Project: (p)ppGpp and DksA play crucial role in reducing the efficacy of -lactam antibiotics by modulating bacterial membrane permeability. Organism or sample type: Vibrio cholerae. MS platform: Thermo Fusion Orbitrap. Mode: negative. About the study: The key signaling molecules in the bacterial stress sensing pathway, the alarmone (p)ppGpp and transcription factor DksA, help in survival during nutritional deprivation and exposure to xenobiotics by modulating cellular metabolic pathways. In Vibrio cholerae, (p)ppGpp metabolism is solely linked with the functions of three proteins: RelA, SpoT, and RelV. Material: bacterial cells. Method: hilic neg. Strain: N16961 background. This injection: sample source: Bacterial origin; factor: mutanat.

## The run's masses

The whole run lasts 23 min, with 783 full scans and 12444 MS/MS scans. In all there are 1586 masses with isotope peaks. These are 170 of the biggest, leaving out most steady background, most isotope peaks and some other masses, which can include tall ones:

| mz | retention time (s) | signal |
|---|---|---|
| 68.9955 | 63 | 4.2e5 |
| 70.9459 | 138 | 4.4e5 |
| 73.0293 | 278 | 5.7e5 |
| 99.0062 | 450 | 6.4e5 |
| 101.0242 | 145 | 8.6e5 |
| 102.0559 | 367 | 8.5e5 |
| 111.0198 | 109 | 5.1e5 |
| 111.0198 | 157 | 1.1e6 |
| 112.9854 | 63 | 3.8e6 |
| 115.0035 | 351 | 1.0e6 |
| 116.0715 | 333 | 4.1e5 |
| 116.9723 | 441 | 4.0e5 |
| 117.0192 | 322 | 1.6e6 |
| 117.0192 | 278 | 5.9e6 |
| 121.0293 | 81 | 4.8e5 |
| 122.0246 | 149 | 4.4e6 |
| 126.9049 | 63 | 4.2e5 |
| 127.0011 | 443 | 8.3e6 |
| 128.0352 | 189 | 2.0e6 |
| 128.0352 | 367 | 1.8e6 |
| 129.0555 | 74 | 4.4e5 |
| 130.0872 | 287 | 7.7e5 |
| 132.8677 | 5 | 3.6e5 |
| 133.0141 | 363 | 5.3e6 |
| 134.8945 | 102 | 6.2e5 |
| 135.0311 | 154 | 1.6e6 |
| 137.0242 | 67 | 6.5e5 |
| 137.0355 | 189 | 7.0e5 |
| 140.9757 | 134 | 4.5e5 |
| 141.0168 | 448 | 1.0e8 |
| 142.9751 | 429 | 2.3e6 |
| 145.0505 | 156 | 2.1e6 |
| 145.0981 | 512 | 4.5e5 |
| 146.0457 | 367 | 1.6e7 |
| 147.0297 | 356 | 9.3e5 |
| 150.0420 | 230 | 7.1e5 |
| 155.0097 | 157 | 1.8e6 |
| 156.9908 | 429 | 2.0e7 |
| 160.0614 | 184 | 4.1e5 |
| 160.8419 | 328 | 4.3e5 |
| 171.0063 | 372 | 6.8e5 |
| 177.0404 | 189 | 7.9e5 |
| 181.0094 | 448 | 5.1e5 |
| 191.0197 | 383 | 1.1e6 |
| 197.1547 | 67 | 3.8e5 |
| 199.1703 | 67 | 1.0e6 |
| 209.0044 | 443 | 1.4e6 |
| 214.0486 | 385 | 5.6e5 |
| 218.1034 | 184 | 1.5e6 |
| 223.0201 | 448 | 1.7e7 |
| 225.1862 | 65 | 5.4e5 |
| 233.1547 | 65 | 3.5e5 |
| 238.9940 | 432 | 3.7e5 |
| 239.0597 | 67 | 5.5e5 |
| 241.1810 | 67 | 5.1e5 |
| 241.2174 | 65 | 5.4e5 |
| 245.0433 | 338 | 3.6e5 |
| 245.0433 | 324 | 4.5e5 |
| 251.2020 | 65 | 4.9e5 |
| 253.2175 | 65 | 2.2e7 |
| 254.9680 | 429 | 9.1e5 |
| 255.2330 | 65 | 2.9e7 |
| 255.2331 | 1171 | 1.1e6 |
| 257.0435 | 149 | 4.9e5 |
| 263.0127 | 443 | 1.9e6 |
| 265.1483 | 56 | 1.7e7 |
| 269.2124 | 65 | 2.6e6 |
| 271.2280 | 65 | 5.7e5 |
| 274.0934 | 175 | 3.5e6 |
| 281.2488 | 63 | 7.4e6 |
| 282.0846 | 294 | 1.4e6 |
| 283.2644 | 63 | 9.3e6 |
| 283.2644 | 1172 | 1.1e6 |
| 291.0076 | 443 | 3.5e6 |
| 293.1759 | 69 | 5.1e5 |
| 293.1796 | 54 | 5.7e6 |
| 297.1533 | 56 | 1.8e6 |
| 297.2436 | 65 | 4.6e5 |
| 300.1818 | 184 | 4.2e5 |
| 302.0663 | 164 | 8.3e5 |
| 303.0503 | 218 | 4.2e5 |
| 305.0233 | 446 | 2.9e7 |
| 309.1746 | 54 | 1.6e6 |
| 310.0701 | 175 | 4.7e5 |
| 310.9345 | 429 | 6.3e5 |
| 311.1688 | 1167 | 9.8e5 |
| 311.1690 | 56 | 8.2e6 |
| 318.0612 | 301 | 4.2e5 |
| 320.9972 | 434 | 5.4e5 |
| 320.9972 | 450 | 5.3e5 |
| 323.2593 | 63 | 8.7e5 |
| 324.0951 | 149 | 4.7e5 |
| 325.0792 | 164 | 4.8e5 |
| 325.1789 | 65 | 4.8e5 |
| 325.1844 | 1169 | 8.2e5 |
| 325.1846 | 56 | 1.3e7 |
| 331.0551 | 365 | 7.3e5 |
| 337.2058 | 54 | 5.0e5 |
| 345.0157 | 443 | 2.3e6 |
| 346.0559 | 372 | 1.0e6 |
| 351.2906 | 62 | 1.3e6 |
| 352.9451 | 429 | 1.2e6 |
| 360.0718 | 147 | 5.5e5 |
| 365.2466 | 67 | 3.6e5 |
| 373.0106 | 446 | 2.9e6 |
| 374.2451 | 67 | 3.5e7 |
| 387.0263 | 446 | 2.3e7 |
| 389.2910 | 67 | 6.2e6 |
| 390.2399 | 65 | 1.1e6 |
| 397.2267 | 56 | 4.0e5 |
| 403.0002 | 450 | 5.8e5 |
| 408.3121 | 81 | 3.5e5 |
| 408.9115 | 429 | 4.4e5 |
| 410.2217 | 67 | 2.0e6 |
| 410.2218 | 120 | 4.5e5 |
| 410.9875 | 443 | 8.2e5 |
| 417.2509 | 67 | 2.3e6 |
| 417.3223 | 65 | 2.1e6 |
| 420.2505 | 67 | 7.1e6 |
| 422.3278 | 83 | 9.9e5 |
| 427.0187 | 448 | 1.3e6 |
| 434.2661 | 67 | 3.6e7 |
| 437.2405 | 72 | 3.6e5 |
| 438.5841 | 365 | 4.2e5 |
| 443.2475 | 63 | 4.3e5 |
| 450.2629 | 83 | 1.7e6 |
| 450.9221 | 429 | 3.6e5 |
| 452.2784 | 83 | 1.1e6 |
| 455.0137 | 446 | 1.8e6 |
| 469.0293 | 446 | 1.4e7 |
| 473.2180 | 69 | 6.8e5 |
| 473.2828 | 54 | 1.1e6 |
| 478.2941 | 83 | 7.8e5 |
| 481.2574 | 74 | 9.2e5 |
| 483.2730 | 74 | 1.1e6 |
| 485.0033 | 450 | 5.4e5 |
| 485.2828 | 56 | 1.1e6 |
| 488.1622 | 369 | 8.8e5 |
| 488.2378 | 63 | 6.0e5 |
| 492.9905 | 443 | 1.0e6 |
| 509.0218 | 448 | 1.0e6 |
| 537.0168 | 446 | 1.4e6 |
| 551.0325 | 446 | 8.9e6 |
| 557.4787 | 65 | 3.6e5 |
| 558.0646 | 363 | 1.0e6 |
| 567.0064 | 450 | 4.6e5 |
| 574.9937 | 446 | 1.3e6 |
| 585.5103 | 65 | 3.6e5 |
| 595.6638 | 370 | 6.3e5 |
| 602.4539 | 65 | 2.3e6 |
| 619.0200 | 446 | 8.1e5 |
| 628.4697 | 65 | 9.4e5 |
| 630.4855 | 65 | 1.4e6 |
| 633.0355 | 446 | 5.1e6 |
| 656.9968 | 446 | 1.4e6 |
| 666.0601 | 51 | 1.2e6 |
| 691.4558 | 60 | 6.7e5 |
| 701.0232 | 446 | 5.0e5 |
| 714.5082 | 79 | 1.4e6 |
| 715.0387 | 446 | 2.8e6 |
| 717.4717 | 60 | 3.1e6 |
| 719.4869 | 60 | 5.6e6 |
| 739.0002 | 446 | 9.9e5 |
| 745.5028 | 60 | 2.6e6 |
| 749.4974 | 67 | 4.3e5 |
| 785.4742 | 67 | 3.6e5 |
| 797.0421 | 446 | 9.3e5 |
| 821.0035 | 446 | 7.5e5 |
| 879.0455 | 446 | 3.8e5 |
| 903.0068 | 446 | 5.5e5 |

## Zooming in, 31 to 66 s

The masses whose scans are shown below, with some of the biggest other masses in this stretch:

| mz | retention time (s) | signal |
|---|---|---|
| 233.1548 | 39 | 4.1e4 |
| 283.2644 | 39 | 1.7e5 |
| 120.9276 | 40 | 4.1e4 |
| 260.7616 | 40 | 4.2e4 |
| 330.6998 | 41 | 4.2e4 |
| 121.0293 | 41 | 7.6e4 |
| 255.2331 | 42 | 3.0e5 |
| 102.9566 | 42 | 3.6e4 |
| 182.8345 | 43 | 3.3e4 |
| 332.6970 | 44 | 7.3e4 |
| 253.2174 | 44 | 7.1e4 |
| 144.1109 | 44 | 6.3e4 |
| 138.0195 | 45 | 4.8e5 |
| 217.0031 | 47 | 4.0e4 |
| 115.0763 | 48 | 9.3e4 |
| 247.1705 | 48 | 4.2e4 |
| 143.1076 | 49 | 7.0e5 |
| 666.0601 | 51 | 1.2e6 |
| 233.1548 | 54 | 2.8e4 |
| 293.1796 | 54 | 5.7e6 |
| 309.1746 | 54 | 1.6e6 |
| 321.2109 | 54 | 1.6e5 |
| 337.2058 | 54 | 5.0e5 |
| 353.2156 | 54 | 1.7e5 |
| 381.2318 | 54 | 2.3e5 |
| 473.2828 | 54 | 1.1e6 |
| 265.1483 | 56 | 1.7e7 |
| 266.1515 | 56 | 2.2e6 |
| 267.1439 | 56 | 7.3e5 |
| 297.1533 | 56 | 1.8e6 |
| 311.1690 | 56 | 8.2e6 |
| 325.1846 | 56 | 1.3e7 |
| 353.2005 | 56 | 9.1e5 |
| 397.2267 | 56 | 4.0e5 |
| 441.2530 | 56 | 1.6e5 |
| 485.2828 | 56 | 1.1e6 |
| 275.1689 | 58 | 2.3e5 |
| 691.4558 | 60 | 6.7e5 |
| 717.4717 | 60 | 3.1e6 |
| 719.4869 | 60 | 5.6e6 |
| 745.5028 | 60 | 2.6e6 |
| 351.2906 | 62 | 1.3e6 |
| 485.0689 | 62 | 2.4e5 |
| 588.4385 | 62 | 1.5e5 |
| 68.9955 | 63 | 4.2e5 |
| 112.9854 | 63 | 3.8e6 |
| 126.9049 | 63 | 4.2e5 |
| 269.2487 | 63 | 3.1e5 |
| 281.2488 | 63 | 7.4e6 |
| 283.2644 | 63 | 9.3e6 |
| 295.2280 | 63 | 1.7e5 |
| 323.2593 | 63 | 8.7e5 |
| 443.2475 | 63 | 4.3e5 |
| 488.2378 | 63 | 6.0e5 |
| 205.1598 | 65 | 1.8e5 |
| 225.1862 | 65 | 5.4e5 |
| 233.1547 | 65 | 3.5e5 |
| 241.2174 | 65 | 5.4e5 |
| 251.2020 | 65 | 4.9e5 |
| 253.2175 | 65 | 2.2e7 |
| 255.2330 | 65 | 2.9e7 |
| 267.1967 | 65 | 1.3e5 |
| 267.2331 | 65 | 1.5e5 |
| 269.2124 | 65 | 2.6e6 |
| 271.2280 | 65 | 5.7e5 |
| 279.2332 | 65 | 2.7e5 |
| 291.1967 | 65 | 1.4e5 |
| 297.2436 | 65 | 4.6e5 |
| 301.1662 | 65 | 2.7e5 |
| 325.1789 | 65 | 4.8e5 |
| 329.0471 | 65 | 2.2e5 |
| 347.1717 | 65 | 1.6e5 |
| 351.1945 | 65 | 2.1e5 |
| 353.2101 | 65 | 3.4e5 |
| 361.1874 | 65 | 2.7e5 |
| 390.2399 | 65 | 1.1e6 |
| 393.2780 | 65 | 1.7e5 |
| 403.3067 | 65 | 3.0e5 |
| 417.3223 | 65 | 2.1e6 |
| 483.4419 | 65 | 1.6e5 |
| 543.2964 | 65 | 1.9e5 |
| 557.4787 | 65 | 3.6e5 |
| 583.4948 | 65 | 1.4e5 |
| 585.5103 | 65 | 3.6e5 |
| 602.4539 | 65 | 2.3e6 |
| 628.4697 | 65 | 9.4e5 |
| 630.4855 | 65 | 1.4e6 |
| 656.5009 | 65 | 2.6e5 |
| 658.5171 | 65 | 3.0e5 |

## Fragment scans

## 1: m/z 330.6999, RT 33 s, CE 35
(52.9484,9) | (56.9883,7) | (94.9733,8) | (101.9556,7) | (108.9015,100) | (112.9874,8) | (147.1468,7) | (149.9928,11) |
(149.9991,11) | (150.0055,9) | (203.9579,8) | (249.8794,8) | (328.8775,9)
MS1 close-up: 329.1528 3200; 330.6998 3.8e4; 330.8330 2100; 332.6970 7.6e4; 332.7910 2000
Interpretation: Reads as inorganic or metal-containing ion. Confidence 0.80.

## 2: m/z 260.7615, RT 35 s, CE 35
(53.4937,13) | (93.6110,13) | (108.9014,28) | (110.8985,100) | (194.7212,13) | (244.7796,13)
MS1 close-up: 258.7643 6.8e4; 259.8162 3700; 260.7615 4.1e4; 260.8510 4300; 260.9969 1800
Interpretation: Reads as inorganic or metal-containing ion. A better scan would help confirm this. Confidence 0.78.

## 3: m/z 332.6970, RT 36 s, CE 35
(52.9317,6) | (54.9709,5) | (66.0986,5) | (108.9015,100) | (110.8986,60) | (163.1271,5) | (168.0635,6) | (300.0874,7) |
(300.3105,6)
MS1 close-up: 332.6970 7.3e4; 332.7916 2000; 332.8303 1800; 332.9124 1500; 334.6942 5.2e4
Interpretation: Reads as inorganic or metal-containing ion. Confidence 0.65.

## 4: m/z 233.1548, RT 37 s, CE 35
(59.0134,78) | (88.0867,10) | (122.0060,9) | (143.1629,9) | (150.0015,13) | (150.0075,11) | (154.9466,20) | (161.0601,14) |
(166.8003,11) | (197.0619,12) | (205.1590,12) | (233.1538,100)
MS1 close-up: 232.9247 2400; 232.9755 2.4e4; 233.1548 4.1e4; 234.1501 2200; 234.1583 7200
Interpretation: Tentative composition C15H21O2-. Confidence 0.78.
Annotated peaks:
  59.0134 = C2H3O2-
  161.0601 = C10H9O2- (loss of C5H12)
  205.1590 = C14H21O- (loss of CO)
  233.1538 = precursor

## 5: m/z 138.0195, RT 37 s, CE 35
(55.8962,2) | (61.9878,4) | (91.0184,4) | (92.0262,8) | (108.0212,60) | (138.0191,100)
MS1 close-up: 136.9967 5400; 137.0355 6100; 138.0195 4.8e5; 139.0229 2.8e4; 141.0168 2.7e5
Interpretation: Ion C6H4NO3-, likely [M-H]- of C6H5NO3; structure open.

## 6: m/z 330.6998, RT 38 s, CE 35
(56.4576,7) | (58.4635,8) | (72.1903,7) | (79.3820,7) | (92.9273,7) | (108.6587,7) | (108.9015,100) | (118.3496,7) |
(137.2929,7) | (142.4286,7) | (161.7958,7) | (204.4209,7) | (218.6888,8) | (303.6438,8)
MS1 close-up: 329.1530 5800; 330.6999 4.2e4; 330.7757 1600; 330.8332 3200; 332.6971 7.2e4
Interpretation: Reads as inorganic or metal-containing ion. A better scan would help confirm this. Confidence 0.78.

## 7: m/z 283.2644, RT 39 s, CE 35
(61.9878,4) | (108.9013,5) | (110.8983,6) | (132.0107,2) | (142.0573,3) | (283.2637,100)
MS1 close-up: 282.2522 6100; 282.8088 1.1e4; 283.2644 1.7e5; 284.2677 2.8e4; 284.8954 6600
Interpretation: Tentative composition C18H35O2-.

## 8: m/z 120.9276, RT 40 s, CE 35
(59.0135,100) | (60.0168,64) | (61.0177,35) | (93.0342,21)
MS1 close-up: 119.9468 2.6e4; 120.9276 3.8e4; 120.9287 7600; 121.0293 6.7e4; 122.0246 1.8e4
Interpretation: No annotation. The spectrum may be mixed.

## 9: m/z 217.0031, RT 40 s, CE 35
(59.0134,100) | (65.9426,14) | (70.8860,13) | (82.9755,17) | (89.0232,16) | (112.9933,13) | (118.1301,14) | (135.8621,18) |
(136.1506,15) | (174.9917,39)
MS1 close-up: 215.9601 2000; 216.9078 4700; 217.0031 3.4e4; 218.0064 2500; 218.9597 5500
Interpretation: Losses from the precursor: C2H2O to 174.9917.

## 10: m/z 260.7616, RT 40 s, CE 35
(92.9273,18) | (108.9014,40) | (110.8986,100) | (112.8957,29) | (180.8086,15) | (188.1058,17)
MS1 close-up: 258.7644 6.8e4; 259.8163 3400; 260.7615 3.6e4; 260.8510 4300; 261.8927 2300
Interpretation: Reads as inorganic or metal-containing ion. A better scan would help confirm this. Confidence 0.78.

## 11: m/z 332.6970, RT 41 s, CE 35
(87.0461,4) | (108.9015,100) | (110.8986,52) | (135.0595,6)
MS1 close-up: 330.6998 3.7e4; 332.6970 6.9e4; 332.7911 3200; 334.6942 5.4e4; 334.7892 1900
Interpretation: Reads as inorganic or metal-containing ion. Confidence 0.65.

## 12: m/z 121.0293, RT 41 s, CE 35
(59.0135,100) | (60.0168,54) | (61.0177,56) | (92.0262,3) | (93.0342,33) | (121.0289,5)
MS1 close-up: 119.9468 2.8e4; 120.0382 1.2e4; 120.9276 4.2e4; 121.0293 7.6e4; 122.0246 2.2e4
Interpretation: Ion C7H5O2-, likely [M-H]- of C7H6O2; structure open.

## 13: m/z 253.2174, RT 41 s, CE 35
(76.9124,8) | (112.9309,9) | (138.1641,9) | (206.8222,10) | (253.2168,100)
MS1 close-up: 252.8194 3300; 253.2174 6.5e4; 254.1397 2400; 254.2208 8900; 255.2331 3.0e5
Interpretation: Tentative composition C16H29O2-.

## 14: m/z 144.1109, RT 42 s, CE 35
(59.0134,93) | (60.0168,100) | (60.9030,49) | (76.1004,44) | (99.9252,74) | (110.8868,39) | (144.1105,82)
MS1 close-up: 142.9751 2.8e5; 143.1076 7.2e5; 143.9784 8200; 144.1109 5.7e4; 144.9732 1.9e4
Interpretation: Ion formula C8H15O2-; adduct and structure open. The selected precursor is its M+1 isotope peak.

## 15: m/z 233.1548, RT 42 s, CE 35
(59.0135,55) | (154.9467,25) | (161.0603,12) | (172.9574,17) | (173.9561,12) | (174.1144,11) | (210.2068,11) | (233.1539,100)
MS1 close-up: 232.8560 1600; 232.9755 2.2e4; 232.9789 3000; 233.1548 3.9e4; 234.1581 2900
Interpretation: Ion formula C15H21O2-; adduct and structure open. A better scan would help confirm this.

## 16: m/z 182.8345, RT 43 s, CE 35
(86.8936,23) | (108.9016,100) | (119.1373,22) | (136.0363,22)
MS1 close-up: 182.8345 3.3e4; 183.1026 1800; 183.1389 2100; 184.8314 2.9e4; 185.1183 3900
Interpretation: Reads as inorganic or metal-containing ion. Confidence 0.65.

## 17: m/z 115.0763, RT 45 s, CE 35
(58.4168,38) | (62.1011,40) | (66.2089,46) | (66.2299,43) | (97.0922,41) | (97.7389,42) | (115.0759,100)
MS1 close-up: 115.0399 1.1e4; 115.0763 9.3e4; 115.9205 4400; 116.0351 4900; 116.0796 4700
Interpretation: Tentative composition C6H11O2-. A better scan would help confirm this. Some main peaks are unassigned, so the spectrum may be mixed.

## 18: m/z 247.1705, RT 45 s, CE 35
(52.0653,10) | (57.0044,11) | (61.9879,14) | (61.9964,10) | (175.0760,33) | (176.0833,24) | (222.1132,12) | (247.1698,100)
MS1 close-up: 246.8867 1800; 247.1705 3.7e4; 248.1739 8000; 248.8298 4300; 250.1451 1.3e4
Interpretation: Ion formula C16H23O2-; adduct and structure open. A better scan would help confirm this.

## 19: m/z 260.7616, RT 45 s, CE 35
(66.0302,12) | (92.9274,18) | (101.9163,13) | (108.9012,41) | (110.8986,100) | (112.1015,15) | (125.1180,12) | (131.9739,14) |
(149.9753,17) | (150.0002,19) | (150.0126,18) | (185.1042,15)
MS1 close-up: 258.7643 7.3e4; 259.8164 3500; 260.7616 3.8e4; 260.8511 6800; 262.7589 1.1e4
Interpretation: Reads as inorganic or metal-containing ion. Confidence 0.80.

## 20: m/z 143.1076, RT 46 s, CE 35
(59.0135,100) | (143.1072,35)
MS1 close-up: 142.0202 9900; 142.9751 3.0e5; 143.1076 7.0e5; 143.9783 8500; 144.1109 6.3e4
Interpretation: Ion C8H15O2-, likely [M-H]- of C8H16O2; structure open. A better scan would help confirm this. Confidence 0.80.
Annotated peaks:
  59.0135 = C2H3O2- (loss of C6H12)
  143.1072 = precursor
Candidates for C8H16O2 [M-H]-, with the chance of each:
  22% Hexyl acetate, CCCCCCOC(C)=O
  78% other

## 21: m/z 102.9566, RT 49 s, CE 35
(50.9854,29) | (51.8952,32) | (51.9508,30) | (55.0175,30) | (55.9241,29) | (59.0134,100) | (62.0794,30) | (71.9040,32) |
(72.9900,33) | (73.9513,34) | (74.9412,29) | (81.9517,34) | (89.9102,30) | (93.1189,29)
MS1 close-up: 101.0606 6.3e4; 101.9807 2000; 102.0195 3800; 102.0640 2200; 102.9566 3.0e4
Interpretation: Reads as inorganic or metal-containing ion. Confidence 0.65.

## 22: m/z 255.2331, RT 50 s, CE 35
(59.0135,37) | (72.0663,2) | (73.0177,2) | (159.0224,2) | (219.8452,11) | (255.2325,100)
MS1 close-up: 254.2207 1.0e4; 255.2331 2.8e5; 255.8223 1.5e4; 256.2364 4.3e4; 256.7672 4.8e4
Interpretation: Ion formula C16H31O2-; adduct and structure open. Confidence 0.98.
Annotated peaks:
  59.0135 = C2H3O2-
  255.2325 = precursor
Candidates for C16H32O2 [M-H]-, with the chance of each:
  5% tetradecan-2-yl acetate, CCCCCCCCCCCCC(C)OC(C)=O
  4% Tetradecyl acetate, CCCCCCCCCCCCCCOC(C)=O
  3% tetradecan-6-yl acetate, CCCCCCCCC(CCCCC)OC(C)=O
  88% other

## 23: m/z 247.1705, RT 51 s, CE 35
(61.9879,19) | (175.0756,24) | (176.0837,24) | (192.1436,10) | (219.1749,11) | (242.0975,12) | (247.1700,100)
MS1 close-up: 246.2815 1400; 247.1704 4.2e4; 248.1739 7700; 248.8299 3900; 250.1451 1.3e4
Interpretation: Ion formula C16H23O2-; adduct and structure open. Confidence 0.99.
Annotated peaks:
  175.0756 = C11H11O2- (loss of C5H12)
  176.0837 = C11H12O2-•
  219.1749 = C15H23O- (loss of CO)
  247.1700 = precursor

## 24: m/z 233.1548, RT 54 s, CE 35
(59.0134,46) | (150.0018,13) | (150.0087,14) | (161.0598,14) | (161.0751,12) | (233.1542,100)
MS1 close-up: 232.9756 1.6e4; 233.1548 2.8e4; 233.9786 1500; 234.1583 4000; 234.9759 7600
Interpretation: Ion formula C15H21O2-; adduct and structure open. Confidence 0.99.
Annotated peaks:
  59.0134 = C2H3O2-
  161.0598 = C10H9O2- (loss of C5H12)
  233.1542 = precursor

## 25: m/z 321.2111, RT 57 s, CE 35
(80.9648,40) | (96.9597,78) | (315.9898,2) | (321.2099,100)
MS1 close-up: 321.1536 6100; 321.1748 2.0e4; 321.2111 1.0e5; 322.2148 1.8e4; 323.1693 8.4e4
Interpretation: Tentative composition C16H33O4S-. This ion alone may not settle the call. Confidence 0.78.
Annotated peaks:
  80.9648 = HO3S-
  96.9597 = HO4S-
  321.2099 = precursor

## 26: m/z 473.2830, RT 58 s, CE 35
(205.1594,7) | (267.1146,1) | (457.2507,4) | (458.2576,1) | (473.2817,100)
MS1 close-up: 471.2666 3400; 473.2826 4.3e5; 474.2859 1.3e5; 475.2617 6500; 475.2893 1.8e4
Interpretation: Ion C28H42O4P-, likely [M-H]- of C28H43O4P; structure open. Confidence 0.98.
Annotated peaks:
  205.1594 = C14H21O-
  267.1146 = C14H20O3P-
  457.2507 = C27H38O4P- (loss of CH4)
  458.2576 = C27H39O4P-•
  473.2817 = precursor
Candidates for C28H43O4P [M-H]-, with the chance of each:
  44% bis(2,4-ditert-butylphenyl) hydrogen phosphate, CC(C)(C)c1ccc(OP(=O)(O)Oc2ccc(C(C)(C)C)cc2C(C)(C)C)c(C(C)(C)C)c1
  11% bis(3,5-ditert-butyl-4-hydroxyphenyl)phosphinic acid, CC(C)(C)c1cc(P(=O)(O)c2cc(C(C)(C)C)c(O)c(C(C)(C)C)c2)cc(C(C)(C)C)c1O
  4% bis(3,5-ditert-butylphenyl) hydrogen phosphate, CC(C)(C)c1cc(OP(=O)(O)Oc2cc(C(C)(C)C)cc(C(C)(C)C)c2)cc(C(C)(C)C)c1
  41% other

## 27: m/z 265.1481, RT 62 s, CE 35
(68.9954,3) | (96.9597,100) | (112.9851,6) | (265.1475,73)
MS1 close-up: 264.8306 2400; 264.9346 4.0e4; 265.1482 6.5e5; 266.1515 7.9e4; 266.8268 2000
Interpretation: [M-H]- of C12H26O4S: Dodecyl sulfate, CCCCCCCCCCCCOS(=O)(=O)O, or an isomer much like it. Confidence 0.91. Class: Organic sulfuric acids and derivatives.
Annotated peaks:
  96.9597 = HO4S-
  265.1475 = precursor

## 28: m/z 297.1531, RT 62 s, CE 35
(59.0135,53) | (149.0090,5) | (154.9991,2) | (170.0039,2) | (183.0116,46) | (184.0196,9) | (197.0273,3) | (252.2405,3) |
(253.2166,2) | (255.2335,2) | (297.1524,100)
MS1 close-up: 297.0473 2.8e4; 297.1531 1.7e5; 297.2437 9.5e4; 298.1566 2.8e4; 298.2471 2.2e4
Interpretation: Ion C16H25O3S-, likely [M-H]- of C16H26O3S; structure open. Confidence 0.96. Class: Benzene and substituted derivatives.
Annotated peaks:
  59.0135 = C2H3O2-
  183.0116 = C8H7O3S-
  184.0196 = C8H8O3S-•
  197.0273 = C9H9O3S-
  297.1524 = precursor
Candidates for C16H26O3S [M-H]-, with the chance of each:
  9% 4-decan-2-ylbenzenesulfonic acid, CCCCCCCCC(C)c1ccc(S(=O)(=O)O)cc1
  6% 4-decan-3-ylbenzenesulfonic acid, CCCCCCCC(CC)c1ccc(S(=O)(=O)O)cc1
  85% other

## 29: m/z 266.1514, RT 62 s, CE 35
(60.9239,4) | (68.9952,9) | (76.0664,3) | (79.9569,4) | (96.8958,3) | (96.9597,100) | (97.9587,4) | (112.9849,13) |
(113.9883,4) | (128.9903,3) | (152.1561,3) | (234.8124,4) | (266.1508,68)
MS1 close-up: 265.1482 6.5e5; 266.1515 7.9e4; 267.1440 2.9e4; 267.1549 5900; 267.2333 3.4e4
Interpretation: [M-H]- of C12H26O4S; probably Dodecyl sulfate, CCCCCCCCCCCCOS(=O)(=O)O or a near isomer. Confidence 0.85. Class: Organic sulfuric acids and derivatives. The selected precursor is its M+1 isotope peak.

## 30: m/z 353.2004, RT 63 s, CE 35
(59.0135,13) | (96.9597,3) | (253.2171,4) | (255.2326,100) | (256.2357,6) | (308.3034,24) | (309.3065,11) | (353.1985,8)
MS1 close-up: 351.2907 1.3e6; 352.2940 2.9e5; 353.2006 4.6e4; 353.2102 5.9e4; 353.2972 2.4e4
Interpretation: Ion C16H33O6S-, likely [M+CH3COO]- of C14H30O4S; structure open. This ion alone may not settle the call. Confidence 0.93.
Annotated peaks:
  59.0135 = C2H3O2-
  255.2326 = C16H31O2- (loss of H2O4S)
  353.1985 = precursor

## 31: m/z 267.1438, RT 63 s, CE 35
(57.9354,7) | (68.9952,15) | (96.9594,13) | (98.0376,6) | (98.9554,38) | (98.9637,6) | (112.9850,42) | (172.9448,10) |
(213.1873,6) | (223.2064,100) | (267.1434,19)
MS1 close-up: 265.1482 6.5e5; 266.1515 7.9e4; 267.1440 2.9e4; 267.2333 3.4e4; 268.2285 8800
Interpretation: Tentative composition C12H24FO3S-. The spectrum may be mixed.

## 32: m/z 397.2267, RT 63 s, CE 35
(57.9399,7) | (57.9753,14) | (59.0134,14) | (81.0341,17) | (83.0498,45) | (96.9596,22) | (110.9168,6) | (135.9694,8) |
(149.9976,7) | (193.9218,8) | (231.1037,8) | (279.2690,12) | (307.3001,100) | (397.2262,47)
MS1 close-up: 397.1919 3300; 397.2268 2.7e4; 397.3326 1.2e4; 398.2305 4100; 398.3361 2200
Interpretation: Ion formula C18H37O7S-; adduct and structure open. A better scan would help confirm this.

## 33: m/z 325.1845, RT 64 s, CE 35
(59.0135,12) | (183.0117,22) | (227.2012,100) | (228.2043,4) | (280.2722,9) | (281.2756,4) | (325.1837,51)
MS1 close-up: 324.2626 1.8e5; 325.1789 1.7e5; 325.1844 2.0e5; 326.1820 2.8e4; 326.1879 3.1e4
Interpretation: Ion C18H29O3S-, likely [M-H]- of C18H30O3S; structure open. Confidence 0.98. Class: Benzene and substituted derivatives.
Annotated peaks:
  59.0135 = C2H3O2-
  183.0117 = C8H7O3S-
  227.2012 = C14H27O2- (loss of C4H2OS)
  325.1837 = precursor
Candidates for C18H30O3S [M-H]-, with the chance of each:
  11% 4-dodecan-3-ylbenzenesulfonic acid, CCCCCCCCCC(CC)c1ccc(S(=O)(=O)O)cc1
  5% 4-dodecan-2-ylbenzenesulfonic acid, CCCCCCCCCCC(C)c1ccc(S(=O)(=O)O)cc1
  4% 4-dodecan-6-ylbenzenesulfonic acid, CCCCCCC(CCCCC)c1ccc(S(=O)(=O)O)cc1
  4% Dodecylbenzenesulfonic acid, CCCCCCCCCCCCc1ccc(S(=O)(=O)O)cc1
  76% other

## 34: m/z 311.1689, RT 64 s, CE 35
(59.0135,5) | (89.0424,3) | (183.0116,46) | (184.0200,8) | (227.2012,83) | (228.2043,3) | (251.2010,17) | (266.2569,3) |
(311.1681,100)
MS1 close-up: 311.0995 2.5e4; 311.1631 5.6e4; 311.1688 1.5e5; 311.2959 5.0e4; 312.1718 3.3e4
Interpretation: Tentative composition C17H27O3S-. The call may need more than this one scan.

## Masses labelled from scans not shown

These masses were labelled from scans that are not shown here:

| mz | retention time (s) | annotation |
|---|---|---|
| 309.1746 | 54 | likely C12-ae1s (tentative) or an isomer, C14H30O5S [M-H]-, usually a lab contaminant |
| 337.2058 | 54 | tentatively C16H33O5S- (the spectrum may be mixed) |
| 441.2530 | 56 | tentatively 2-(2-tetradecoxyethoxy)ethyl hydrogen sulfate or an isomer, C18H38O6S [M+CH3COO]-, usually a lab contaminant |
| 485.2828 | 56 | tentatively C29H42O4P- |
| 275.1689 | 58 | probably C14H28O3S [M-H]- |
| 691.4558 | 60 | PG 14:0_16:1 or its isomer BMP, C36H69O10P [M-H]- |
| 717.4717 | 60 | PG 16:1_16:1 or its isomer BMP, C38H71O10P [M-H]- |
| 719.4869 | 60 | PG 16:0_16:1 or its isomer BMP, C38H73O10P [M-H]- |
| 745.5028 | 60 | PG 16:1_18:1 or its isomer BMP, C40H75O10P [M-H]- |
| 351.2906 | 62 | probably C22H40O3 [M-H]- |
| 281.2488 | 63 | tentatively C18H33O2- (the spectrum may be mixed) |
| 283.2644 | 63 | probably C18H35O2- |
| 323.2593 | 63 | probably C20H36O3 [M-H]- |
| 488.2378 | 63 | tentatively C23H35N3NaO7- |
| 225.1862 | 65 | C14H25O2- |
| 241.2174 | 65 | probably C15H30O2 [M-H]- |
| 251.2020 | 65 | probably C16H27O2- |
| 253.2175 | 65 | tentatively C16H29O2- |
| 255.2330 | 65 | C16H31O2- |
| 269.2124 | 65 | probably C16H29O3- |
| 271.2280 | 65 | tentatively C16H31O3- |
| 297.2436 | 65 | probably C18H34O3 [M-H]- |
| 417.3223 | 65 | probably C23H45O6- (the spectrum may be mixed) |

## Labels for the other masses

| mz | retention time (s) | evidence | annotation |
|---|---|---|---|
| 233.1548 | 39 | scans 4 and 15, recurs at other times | tentatively C15H21O2- (perhaps background, or a peak's tail) |
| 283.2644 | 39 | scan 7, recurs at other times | tentatively C18H35O2- (perhaps background, or a peak's tail) |
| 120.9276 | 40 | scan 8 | unlabelled |
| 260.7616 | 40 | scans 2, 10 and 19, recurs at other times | probably an inorganic or metal-containing ion (perhaps background, or a peak's tail) |
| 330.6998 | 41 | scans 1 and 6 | probably an inorganic or metal-containing ion |
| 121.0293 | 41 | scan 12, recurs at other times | probably C7H6O2 [M-H]- (perhaps background, or a peak's tail) |
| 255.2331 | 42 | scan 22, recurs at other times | C16H31O2- (perhaps background, or a peak's tail) |
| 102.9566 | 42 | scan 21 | probably an inorganic or metal-containing ion |
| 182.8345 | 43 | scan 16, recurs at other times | probably an inorganic or metal-containing ion (perhaps background, or a peak's tail) |
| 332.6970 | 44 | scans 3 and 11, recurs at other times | probably an inorganic or metal-containing ion (perhaps background, or a peak's tail) |
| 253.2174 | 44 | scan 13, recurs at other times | tentatively C16H29O2- (perhaps background, or a peak's tail) |
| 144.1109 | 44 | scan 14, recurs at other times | perhaps an isotope peak of C8H15O2- (perhaps background, or a peak's tail) |
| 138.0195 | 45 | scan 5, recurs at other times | probably C6H5NO3 [M-H]- (perhaps background, or a peak's tail) |
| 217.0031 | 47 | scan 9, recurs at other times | unlabelled (perhaps background, or a peak's tail) |
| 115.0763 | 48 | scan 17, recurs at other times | tentatively C6H11O2- (the spectrum may be mixed) (perhaps background, or a peak's tail) |
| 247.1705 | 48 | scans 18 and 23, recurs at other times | probably C16H23O2- (perhaps background, or a peak's tail) |
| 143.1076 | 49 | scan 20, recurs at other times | probably C8H16O2 [M-H]- (perhaps background, or a peak's tail) |
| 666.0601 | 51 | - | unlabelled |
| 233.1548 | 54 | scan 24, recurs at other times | C15H21O2- (perhaps background, or a peak's tail) |
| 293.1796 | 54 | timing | probably [M-H]- of the molecule that gives 353.2005 (C14H30O4S) |
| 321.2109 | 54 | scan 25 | tentatively C16H33O4S- |
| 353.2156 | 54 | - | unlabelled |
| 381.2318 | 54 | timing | probably [M-H]- of the molecule that gives 441.2530 (C18H38O6S), usually a lab contaminant |
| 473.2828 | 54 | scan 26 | probably C28H43O4P [M-H]- |
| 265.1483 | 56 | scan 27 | Dodecyl sulfate or an isomer, C12H26O4S [M-H]-, usually a lab contaminant |
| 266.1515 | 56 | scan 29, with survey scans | probably an isotope peak of 265.1483 |
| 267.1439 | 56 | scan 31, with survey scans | probably an isotope peak of 265.1483, and not the ion that its scan alone suggests |
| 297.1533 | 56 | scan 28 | probably C16H26O3S [M-H]- |
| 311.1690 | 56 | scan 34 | tentatively C17H27O3S- |
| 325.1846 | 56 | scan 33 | probably C18H30O3S [M-H]- |
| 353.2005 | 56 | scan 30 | probably C14H30O4S [M+CH3COO]- |
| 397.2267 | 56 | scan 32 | probably C18H37O7S- |
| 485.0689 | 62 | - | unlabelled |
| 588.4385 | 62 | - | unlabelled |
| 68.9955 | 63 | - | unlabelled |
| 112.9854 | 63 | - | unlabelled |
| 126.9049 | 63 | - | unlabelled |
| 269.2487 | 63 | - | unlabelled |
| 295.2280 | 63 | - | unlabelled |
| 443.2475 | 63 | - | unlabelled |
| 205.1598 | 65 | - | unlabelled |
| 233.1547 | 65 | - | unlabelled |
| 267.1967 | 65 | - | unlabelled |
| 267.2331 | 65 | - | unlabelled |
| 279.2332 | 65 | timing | probably [M-H-H2O]- of the molecule that gives 297.2436 (C18H34O3) |
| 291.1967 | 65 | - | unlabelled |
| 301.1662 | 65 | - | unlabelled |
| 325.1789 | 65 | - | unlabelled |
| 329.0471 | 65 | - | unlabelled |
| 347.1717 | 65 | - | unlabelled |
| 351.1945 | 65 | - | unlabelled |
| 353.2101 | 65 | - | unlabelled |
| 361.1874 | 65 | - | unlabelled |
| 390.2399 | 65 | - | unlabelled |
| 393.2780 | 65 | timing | probably [M+Cl]- of the molecule that gives 417.3223 (C21H42O4) |
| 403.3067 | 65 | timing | probably [M+HCOO]- of the molecule that gives 417.3223 (C21H42O4) |
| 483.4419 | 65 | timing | probably [2M-H]- of the molecule that gives 241.2174 (C15H30O2) |
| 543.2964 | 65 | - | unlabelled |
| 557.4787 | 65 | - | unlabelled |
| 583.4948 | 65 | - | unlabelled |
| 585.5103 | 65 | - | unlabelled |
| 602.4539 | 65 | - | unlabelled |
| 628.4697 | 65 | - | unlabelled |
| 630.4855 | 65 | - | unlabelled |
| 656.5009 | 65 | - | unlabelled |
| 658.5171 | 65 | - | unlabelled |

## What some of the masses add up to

- At 56 s, 2 masses probably come from one molecule, tentatively 2-(2-tetradecoxyethoxy)ethyl hydrogen sulfate or an isomer (C18H38O6S), usually a lab contaminant: 441.2530 [M+CH3COO]- and 381.2318 [M-H]-.
- At 56 s, 2 masses probably come from one molecule, C14H30O4S: 353.2005 [M+CH3COO]- and 293.1796 [M-H]-.
- At 65 s, 2 masses probably come from one molecule, C15H30O2: 241.2174 [M-H]- and 483.4419 [2M-H]-.
- At 65 s, 2 masses probably come from one molecule, C18H34O3: 297.2436 [M-H]- and 279.2332 [M-H-H2O]-.
- At 65 s, 3 masses probably come from one molecule, C21H42O4: 417.3223 [M+CH3COO]-, 403.3067 [M+HCOO]- and 393.2780 [M+Cl]-.